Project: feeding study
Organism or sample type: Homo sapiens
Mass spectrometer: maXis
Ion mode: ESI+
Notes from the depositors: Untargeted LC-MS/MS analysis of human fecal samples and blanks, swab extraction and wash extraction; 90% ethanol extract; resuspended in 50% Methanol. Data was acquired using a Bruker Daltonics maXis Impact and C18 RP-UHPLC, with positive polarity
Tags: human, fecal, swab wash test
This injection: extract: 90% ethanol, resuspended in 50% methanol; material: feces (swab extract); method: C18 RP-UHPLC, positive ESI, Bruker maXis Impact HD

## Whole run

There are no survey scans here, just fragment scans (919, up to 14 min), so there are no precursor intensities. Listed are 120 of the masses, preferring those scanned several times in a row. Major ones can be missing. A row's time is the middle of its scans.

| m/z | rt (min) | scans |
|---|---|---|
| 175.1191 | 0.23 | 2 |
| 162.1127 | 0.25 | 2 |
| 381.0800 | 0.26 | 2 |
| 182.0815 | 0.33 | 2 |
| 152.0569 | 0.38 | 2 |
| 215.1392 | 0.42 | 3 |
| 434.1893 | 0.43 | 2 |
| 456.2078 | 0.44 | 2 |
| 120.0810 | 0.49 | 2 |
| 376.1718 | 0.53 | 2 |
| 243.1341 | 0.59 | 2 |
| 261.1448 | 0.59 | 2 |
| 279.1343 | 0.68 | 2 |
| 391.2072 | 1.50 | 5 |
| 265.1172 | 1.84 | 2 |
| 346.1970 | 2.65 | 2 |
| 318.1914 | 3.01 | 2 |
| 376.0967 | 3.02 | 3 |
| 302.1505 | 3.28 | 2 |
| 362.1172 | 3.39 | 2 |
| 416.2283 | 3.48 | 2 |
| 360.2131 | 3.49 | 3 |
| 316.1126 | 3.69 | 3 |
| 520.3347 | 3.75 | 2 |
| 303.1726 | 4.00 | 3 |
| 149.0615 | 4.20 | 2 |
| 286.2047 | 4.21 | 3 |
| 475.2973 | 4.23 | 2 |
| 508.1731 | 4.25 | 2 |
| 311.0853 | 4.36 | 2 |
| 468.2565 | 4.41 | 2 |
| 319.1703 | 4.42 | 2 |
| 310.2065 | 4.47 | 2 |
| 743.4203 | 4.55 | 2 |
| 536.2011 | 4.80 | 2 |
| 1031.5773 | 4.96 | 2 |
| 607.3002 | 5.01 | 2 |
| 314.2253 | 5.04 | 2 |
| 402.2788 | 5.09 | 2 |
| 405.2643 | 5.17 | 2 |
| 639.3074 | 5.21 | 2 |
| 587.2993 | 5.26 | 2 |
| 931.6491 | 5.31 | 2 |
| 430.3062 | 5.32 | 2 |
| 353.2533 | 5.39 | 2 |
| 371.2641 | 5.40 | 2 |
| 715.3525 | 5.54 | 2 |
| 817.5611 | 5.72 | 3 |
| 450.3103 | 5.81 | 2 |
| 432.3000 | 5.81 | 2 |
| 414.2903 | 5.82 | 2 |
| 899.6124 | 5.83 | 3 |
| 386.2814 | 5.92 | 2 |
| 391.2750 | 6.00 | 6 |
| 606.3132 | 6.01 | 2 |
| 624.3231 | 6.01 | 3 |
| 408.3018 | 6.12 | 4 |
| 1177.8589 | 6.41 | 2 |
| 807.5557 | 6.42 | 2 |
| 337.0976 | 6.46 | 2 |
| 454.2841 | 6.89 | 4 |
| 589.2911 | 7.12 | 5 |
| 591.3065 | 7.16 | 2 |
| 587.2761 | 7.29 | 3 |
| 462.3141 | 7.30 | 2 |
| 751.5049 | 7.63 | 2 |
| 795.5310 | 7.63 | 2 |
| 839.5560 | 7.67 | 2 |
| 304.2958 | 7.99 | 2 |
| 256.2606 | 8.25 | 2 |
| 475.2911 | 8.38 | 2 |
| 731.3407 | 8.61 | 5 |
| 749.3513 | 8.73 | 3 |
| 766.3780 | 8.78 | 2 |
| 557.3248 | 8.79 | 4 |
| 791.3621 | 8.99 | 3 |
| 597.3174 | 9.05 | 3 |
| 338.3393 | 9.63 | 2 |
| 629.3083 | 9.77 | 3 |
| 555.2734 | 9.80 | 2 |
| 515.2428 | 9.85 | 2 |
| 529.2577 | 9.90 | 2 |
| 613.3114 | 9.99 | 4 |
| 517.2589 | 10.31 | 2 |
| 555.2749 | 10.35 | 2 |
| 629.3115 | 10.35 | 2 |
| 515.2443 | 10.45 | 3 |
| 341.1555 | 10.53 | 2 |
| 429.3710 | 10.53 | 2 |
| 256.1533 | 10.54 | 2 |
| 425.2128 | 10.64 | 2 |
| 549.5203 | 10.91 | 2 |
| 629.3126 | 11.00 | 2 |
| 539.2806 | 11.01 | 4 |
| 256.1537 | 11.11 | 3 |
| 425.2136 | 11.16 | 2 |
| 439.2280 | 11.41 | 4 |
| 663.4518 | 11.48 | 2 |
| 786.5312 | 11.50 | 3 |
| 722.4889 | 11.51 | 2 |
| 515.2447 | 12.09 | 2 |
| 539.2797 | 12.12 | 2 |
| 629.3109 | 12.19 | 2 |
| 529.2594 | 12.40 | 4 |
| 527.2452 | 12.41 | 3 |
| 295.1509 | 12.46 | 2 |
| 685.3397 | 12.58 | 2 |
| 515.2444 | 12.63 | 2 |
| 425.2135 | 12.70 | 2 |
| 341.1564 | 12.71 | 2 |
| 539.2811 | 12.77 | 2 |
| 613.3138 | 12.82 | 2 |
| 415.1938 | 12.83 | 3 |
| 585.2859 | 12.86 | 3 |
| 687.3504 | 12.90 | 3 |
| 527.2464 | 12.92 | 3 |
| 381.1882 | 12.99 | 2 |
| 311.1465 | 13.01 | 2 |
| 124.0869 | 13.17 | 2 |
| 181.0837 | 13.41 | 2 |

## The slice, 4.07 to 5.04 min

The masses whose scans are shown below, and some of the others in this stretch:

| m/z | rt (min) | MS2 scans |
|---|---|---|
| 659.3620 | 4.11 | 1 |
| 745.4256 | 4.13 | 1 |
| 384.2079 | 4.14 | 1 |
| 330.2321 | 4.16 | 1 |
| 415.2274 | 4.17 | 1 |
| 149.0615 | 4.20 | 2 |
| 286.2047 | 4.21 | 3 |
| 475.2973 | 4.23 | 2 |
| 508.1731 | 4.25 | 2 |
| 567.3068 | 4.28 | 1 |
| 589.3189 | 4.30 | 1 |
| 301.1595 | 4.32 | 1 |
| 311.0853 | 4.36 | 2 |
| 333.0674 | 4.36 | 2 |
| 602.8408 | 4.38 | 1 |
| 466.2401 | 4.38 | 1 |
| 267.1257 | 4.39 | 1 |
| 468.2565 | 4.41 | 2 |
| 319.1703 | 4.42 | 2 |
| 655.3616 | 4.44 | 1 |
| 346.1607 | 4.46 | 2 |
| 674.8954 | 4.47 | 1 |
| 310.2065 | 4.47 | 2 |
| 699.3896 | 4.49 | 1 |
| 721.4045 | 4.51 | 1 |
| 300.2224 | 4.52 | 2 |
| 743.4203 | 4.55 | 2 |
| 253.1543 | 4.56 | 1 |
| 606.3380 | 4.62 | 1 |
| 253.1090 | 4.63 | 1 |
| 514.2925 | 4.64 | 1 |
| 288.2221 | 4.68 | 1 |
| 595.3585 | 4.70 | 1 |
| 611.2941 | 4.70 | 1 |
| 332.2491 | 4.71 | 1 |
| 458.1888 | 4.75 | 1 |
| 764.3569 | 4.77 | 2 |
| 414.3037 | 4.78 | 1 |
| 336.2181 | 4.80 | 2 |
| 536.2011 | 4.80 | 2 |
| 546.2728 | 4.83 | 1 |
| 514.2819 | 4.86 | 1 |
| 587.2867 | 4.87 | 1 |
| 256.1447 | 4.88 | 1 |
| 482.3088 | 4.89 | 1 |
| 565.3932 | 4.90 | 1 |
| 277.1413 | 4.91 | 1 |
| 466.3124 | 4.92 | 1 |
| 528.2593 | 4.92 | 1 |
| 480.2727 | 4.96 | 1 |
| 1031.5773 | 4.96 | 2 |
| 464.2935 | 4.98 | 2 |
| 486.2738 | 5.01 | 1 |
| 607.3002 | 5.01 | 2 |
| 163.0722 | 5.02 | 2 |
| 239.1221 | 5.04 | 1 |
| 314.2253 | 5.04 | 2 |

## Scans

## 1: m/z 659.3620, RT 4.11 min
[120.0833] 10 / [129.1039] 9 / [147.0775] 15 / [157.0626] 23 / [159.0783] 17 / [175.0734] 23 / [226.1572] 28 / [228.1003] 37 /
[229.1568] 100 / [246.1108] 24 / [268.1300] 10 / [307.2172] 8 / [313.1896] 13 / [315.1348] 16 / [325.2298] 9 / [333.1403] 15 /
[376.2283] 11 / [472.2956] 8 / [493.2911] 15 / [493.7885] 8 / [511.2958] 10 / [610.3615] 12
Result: Tentative composition C29H51N6O11+. This spectrum alone may not be enough to confirm it.
Peaks: 129.1039 C6H13N2O+ | 147.0775 C5H11N2O3+ | 157.0626 C6H9N2O3+ | 159.0783 C6H11N2O3+ | 175.0734 C7H7N6+ | 229.1568 C11H21N2O3+ | 268.1300 C12H18N3O4+ | 307.2172 C21H27N2+ | 325.2298 C21H29N2O+

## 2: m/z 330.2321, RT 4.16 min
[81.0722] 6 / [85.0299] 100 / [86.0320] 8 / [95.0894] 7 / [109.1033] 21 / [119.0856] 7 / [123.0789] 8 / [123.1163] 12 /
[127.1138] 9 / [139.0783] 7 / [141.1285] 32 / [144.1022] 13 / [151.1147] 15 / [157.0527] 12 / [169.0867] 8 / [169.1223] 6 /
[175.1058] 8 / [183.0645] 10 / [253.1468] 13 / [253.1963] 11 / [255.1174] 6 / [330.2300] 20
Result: Fragments with one fitting formula: 85.0299 C4H5O2+.

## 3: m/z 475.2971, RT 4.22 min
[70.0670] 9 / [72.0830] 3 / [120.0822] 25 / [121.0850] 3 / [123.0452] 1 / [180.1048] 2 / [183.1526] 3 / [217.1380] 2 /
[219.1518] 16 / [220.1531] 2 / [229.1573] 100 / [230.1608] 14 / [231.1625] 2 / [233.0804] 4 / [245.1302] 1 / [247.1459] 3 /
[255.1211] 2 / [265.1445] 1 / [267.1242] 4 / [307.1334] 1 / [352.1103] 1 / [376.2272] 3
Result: Ion C25H39N4O5+, likely [M+H]+ of C25H38N4O5; structure open.
Ranked candidates for C25H38N4O5 [M+H]+: CCC(C)C(NC(=O)C1CCCN1C(=O)C(Cc1ccccc1)NC(=O)C(N)C(C)C)C(=O)O (in silico), p=12% | CC(C)CC(NC(=O)C1CCCN1C(=O)C(Cc1ccccc1)NC(=O)C(N)C(C)C)C(=O)O (in silico), p=5% | something else, p=83%
Peaks: 120.0822 C8H10N+ | 267.1242 C14H19O5+

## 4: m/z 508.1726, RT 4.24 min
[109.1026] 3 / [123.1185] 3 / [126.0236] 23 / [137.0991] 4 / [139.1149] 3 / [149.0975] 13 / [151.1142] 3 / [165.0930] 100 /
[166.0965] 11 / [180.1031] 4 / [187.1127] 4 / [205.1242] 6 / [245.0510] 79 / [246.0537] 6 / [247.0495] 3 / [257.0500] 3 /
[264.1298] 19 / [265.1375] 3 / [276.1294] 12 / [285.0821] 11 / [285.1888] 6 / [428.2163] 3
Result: Ion C21H34NO9S2+, likely [M+H]+ of C21H33NO9S2; structure open.
Ranked candidates for C21H33NO9S2 [M+H]+: Cc1c(C)c2c(c(C)c1OS(=O)(=O)O)CCC(C)(CCCC(C)C(=O)NCCS(=O)(=O)O)O2 (in silico), p=17% | CC(=CCc1c(C)c(OS(=O)(=O)O)c(C)c(C)c1O)CCCC(C)C(=O)NCCS(=O)(=O)O (in silico), p=3% | something else, p=80%
Peaks: 126.0236 C2H8NO3S+ | 149.0975 C10H13O+ | 187.1127 C13H15O+ | 245.0510 C7H17O5S2+ | 276.1294 C12H22NO4S+ | 285.1888 C16H29O2S+

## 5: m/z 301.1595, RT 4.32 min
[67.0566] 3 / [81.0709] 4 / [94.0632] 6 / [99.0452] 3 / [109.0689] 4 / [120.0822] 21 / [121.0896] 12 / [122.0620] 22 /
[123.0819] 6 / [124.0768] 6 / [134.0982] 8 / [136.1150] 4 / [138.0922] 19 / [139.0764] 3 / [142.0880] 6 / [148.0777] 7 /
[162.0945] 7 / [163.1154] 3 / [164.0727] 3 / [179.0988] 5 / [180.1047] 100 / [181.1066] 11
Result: Fragments with one fitting formula: 142.0880 C7H12NO2+.

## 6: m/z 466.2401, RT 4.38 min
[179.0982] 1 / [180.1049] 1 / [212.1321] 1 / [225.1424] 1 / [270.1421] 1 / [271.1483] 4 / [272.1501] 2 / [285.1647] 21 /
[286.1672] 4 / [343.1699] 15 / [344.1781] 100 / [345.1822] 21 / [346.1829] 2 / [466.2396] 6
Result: Tentative composition C31H32NO3+. May be an in-source fragment.
Peaks: 285.1647 C22H21+ | 343.1699 C24H23O2+ | 466.2396 C31H32NO3+ precursor

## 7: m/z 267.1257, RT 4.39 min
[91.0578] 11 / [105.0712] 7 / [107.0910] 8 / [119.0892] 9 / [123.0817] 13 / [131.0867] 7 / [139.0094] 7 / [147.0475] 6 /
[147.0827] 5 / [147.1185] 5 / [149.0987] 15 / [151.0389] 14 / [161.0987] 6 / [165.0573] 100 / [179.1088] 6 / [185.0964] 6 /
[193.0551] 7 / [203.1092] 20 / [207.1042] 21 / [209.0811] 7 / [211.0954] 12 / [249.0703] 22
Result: Tentative composition C14H19O5+. This scan alone may not settle the call. Much of the strong signal is not assigned to this ion.

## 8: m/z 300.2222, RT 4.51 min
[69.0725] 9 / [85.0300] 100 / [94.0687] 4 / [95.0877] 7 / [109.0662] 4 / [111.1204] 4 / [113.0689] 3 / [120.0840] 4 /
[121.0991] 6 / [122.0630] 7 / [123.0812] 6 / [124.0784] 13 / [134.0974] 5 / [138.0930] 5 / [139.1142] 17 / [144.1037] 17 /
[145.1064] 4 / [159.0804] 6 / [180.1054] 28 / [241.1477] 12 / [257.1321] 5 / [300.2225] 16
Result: Precursor loses C3H9N to 241.1477. Fragments with one fitting formula: 85.0300 C4H5O2+.

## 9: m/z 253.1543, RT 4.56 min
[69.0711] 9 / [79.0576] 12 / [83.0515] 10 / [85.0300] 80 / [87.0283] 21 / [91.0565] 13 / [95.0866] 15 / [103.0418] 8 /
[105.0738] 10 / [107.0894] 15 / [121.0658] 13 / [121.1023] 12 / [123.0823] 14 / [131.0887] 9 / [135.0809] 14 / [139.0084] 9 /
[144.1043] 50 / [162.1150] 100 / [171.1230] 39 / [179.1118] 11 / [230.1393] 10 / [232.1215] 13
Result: Fragments with one fitting formula: 121.1023 C9H13+, 95.0866 C7H11+, 85.0300 C4H5O2+, 69.0711 C5H9+.

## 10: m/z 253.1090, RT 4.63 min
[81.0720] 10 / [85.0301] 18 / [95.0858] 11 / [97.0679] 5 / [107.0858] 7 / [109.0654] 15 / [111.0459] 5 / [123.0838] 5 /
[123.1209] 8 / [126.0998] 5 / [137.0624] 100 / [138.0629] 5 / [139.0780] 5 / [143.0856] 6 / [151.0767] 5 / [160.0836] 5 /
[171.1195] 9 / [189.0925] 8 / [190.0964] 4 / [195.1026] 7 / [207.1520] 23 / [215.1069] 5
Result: Fragments with one fitting formula: 107.0858 C8H11+, 95.0858 C7H11+, 85.0301 C4H5O2+.

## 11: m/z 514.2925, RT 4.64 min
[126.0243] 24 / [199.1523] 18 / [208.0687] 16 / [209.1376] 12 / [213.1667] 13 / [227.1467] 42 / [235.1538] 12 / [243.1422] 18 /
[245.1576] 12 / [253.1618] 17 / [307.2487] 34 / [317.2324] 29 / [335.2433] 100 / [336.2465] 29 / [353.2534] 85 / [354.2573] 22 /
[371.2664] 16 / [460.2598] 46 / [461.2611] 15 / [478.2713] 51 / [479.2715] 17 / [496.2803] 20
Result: Precursor loses H2O to 496.2803, 2 H2O to 478.2713, 3 H2O to 460.2598.

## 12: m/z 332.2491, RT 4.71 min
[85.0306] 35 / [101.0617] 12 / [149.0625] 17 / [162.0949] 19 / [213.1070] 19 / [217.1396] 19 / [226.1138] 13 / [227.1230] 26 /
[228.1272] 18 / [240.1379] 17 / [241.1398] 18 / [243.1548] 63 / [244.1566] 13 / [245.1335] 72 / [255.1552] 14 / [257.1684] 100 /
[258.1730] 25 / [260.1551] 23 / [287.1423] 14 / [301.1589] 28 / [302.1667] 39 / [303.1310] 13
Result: Unknown.

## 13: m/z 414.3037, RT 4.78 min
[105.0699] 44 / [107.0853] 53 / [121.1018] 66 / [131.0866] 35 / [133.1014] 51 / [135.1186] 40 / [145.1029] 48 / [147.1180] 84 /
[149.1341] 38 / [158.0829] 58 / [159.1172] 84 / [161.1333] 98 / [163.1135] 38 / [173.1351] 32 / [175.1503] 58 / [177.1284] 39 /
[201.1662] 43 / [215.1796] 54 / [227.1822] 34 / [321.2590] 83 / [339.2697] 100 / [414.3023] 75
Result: Composition C26H40NO3+; not identified further.
Peaks: 105.0699 C8H9+ | 107.0853 C8H11+ | 121.1018 C9H13+ | 131.0866 C10H11+ | 133.1014 C10H13+ | 135.1186 C10H15+ | 145.1029 C11H13+ | 147.1180 C11H15+ | 149.1341 C11H17+ | 158.0829 C7H12NO3+ | 159.1172 C12H15+ | 161.1333 C12H17+ | 163.1135 C11H15O+ | 177.1284 C12H17O+ | 215.1796 C16H23+ | 321.2590 C24H33+ (C2H7NO3 lost) | 339.2697 C24H35O+ (C2H5NO2 lost) | 414.3023 C26H40NO3+ precursor

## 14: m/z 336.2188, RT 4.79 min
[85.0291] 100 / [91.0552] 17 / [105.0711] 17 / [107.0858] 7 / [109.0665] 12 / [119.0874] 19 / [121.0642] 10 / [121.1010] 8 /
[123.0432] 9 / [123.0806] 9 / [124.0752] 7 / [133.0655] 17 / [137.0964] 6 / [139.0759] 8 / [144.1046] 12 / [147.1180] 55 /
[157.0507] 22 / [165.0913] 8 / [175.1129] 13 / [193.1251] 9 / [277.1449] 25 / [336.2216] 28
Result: Composition C19H30NO4+; not identified further. Likely class: Fatty Acyls. This scan alone may not settle the call.
Peaks: 85.0291 C4H5O2+ | 91.0552 C7H7+ | 105.0711 C8H9+ | 107.0858 C8H11+ | 109.0665 C7H9O+ | 121.0642 C8H9O+ | 121.1010 C9H13+ | 124.0752 C7H10NO+ | 133.0655 C9H9O+ | 137.0964 C9H13O+ | 139.0759 C8H11O2+ | 147.1180 C11H15+ | 157.0507 C7H9O4+ | 165.0913 C10H13O2+ | 175.1129 C12H15O+ | 277.1449 C16H21O4+ (C3H9N lost) | 336.2216 C19H30NO4+ precursor

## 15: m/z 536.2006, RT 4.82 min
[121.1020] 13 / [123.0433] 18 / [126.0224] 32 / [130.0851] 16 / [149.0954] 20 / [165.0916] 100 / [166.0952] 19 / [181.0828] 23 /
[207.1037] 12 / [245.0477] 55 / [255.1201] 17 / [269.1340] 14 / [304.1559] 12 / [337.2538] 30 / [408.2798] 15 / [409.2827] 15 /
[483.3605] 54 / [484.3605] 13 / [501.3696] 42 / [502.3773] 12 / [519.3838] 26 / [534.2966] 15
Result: Fragments with one fitting formula: 121.1020 C9H13+.

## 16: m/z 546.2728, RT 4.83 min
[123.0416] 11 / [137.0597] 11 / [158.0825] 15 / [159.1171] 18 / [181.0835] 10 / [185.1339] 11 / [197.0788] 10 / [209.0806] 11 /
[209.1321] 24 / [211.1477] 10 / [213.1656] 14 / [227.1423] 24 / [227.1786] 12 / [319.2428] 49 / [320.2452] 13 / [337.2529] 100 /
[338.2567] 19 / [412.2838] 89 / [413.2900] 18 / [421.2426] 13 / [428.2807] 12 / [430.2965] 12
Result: Ion C26H44NO9S+, likely [M+H]+ of C26H43NO9S; structure open.
Ranked candidates for C26H43NO9S [M+H]+: CC(CCC(=O)NCC(=O)O)C1CCC2C3C(O)CC4CC(OS(=O)(=O)O)CCC4(C)C3CC(O)C12C, p=15% | CC(CCC(=O)NCC(=O)O)C1CCC2C3C(OS(=O)(=O)O)CC4CC(O)CCC4(C)C3CC(O)C12C, p=7% | something else, p=78%
Peaks: 137.0597 C8H9O2+ | 158.0825 C7H12NO3+ | 159.1171 C12H15+ | 185.1339 C14H17+ | 209.0806 C11H13O4+ | 209.1321 C16H17+ | 211.1477 C16H19+ | 227.1423 C16H19O+ | 227.1786 C17H23+ | 319.2428 C24H31+ | 337.2529 C24H33O+ | 428.2807 C23H42NO4S+ | 430.2965 C23H44NO4S+

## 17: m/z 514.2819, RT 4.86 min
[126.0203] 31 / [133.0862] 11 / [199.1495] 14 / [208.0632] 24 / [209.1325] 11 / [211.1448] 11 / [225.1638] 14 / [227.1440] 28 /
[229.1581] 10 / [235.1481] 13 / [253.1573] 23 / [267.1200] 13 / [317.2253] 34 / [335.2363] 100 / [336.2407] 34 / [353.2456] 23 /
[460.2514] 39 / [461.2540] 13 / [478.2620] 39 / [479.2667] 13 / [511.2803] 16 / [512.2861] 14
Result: Tentatively 7-oxo-taurodeoxycholate, CC(CCC(=O)NCCS(=O)(=O)O)C1CCC2C3C(=O)CC4CC(O)CCC4(C)C3CC(O)C12C (C26H43NO7S, [M+H]+). Likely class: Steroids and steroid derivatives.
Ranked candidates for C26H43NO7S [M+H]+: 7-oxo-taurodeoxycholate, CC(CCC(=O)NCCS(=O)(=O)O)C1CCC2C3C(=O)CC4CC(O)CCC4(C)C3CC(O)C12C, p=67% | something else, p=33%
Peaks: 126.0203 C5H4NO3+ | 199.1495 C15H19+ | 208.0632 C7H14NO4S+ | 209.1325 C16H17+ | 225.1638 C17H21+ | 227.1440 C16H19O+ | 229.1581 C16H21O+ | 235.1481 C18H19+ | 253.1573 C18H21O+ | 317.2253 C24H29+ | 335.2363 C24H31O+ | 353.2456 C24H33O2+ | 460.2514 C26H38NO4S+ (3 H2O lost) | 478.2620 C26H40NO5S+ (2 H2O lost)

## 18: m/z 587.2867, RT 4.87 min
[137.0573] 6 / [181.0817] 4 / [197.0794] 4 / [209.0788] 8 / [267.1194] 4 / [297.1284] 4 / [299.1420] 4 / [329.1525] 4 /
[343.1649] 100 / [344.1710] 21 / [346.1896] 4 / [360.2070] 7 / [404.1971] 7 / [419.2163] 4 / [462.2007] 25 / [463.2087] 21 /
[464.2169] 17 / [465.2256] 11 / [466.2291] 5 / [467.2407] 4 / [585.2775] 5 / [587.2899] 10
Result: Tentative composition C33H39N4O6+. This ion alone may not settle the call.
Peaks: 137.0573 C3H9N2O4+ | 209.0788 C6H13N2O6+ | 267.1194 C21H15+ | 360.2070 C23H26N3O+ | 404.1971 C24H26N3O3+ | 462.2007 C26H28N3O5+ | 463.2087 C28H31O6+ | 464.2169 C26H30N3O5+ | 587.2899 C33H39N4O6+ precursor

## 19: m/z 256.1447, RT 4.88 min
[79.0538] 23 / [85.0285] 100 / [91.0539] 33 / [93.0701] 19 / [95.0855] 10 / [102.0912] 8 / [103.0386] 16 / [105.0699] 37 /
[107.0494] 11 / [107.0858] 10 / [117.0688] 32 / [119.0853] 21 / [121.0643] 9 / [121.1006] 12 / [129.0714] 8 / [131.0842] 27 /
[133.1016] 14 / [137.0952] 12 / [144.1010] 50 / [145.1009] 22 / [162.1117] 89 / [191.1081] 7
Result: Fragments with one fitting formula: 133.1016 C10H13+, 107.0858 C8H11+, 93.0701 C7H9+.

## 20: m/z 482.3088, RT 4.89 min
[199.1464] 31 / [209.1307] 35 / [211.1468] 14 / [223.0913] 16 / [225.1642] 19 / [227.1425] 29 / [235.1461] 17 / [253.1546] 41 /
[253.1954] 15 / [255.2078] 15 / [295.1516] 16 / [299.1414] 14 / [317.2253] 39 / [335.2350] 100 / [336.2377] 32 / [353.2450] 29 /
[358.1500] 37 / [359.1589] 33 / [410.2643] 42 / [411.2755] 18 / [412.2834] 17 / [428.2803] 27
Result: Ion C26H44NO7+, likely [M+H]+ of C26H43NO7; structure open.
Ranked candidates for C26H43NO7 [M+H]+: CC(CCC(=O)NCC(=O)O)C1CCC2C3C(O)CC4C(O)C(O)CCC4(C)C3CC(O)C12C, p=6% | CC(CCC(=O)NCC(=O)O)C1CCC2C3C(O)C(O)C4CC(O)CCC4(C)C3CC(O)C12C (in silico), p=5% | CC(CCC(=O)NCC(=O)O)C1CCC2C3C(O)CC4CC(O)CC(O)C4(C)C3CC(O)C12C (in silico), p=3% | something else, p=86%
Peaks: 211.1468 C16H19+ | 225.1642 C17H21+ | 227.1425 C16H19O+ | 253.1954 C19H25+ | 317.2253 C24H29+ | 335.2350 C24H31O+ | 353.2450 C24H33O2+ | 411.2755 C23H39O6+ (C3H5NO lost) | 428.2803 C26H38NO4+ (3 H2O lost)

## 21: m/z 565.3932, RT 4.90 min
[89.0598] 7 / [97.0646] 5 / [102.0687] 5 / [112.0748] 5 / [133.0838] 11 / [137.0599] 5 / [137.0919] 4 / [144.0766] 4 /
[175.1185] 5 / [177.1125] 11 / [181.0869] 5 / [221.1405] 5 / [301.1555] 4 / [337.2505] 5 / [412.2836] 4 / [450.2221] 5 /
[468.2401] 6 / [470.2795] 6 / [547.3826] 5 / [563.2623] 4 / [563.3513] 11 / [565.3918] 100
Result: Precursor loses H2O to 547.3826. Fragments with one fitting formula: 89.0598 C4H9O2+. Commonly read as 89.0598 (polyethylene glycol unit), though other structures fit.

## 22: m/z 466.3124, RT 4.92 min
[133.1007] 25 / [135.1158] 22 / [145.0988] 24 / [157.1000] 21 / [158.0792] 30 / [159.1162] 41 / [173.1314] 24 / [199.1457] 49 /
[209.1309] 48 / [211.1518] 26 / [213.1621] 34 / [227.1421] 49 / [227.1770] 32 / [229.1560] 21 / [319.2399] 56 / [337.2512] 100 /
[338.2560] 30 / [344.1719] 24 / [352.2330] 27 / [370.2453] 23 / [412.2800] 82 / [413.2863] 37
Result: [M+H]+ of C26H43NO6, probably glycocholic acid, CC(CCC(=O)NCC(=O)O)C1CCC2C3C(O)CC4CC(O)CCC4(C)C3CC(O)C12C. This scan alone may not settle the call.
Ranked candidates for C26H43NO6 [M+H]+: glycocholic acid, CC(CCC(=O)NCC(=O)O)C1CCC2C3C(O)CC4CC(O)CCC4(C)C3CC(O)C12C, p=71% | something else, p=29%
Peaks: 133.1007 C10H13+ | 135.1158 C10H15+ | 157.1000 C12H13+ | 159.1162 C12H15+ | 173.1314 C13H17+ | 227.1421 C16H19O+ | 319.2399 C24H31+ | 337.2512 C24H33O+

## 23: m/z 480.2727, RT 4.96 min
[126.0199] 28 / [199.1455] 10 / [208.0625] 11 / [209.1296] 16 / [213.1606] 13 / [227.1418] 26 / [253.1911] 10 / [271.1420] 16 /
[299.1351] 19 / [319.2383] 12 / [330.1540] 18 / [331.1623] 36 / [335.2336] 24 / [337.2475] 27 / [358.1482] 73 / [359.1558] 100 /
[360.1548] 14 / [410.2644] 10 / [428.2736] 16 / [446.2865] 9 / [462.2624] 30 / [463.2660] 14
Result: Precursor loses H2O to 462.2624. Fragments with one fitting formula: 126.0199 C5H4NO3+.

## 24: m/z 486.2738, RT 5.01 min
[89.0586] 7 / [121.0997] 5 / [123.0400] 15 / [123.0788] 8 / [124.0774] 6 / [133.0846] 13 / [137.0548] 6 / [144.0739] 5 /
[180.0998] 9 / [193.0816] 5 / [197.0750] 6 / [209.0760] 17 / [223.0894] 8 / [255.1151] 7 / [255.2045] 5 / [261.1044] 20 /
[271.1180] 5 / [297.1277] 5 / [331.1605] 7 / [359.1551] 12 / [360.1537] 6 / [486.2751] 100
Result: Fragments with one fitting formula: 124.0774 C7H10NO+, 89.0586 C4H9O2+. Commonly read as 89.0586 (polyethylene glycol unit), though other structures fit.

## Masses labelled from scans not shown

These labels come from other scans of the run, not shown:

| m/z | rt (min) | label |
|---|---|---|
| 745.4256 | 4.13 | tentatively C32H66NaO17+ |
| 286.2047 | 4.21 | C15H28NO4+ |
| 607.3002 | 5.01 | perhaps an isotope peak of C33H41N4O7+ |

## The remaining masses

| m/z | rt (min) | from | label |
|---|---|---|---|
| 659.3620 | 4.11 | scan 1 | tentatively C29H51N6O11+ |
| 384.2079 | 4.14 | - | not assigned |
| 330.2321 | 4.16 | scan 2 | not assigned |
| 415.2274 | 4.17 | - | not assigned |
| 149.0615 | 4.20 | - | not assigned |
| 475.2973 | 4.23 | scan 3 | probably C25H38N4O5 [M+H]+ |
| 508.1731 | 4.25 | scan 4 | probably C21H33NO9S2 [M+H]+ |
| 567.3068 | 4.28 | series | likely a PEG-type polymer or detergent, in a series with steps of C2H4O |
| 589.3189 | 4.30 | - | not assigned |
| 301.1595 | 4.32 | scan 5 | not assigned |
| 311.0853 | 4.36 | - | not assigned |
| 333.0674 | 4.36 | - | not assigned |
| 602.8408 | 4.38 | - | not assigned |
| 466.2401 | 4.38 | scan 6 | tentatively C31H32NO3+ |
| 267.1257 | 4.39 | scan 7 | tentatively C14H19O5+ (the spectrum may be mixed) |
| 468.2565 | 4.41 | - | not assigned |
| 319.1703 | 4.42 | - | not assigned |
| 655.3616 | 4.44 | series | likely a PEG-type polymer or detergent, in a series with steps of C2H4O |
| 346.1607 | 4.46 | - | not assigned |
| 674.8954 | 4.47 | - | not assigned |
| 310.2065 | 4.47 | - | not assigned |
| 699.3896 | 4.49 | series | likely a PEG-type polymer or detergent, in a series with steps of C2H4O |
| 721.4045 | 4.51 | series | likely a PEG-type polymer or detergent, in a series with steps of C2H4O |
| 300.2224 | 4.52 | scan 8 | not assigned |
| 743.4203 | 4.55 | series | likely a PEG-type polymer or detergent, in a series with steps of C2H4O |
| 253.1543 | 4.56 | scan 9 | not assigned |
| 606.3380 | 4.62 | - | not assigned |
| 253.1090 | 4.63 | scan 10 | not assigned |
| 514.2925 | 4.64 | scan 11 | not assigned |
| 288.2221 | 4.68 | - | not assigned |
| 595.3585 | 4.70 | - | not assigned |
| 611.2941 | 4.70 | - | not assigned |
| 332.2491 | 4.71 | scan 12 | not assigned |
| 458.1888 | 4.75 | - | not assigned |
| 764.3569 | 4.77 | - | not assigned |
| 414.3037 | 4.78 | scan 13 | C26H40NO3+ |
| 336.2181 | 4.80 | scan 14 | probably C19H30NO4+ |
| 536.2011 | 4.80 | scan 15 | not assigned |
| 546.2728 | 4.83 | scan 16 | probably C26H43NO9S [M+H]+ |
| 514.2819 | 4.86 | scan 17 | tentatively 7-oxo-taurodeoxycholate, C26H43NO7S [M+H]+ |
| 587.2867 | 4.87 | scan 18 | tentatively C33H39N4O6+ |
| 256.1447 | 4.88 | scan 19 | not assigned |
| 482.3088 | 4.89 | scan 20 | probably C26H43NO7 [M+H]+ |
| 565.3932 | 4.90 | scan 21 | not assigned |
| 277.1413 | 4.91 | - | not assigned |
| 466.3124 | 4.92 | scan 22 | likely glycocholic acid, C26H43NO6 [M+H]+ |
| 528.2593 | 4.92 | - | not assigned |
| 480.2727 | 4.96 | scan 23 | not assigned |
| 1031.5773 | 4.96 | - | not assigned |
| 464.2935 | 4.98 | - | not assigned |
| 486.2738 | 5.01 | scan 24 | not assigned |
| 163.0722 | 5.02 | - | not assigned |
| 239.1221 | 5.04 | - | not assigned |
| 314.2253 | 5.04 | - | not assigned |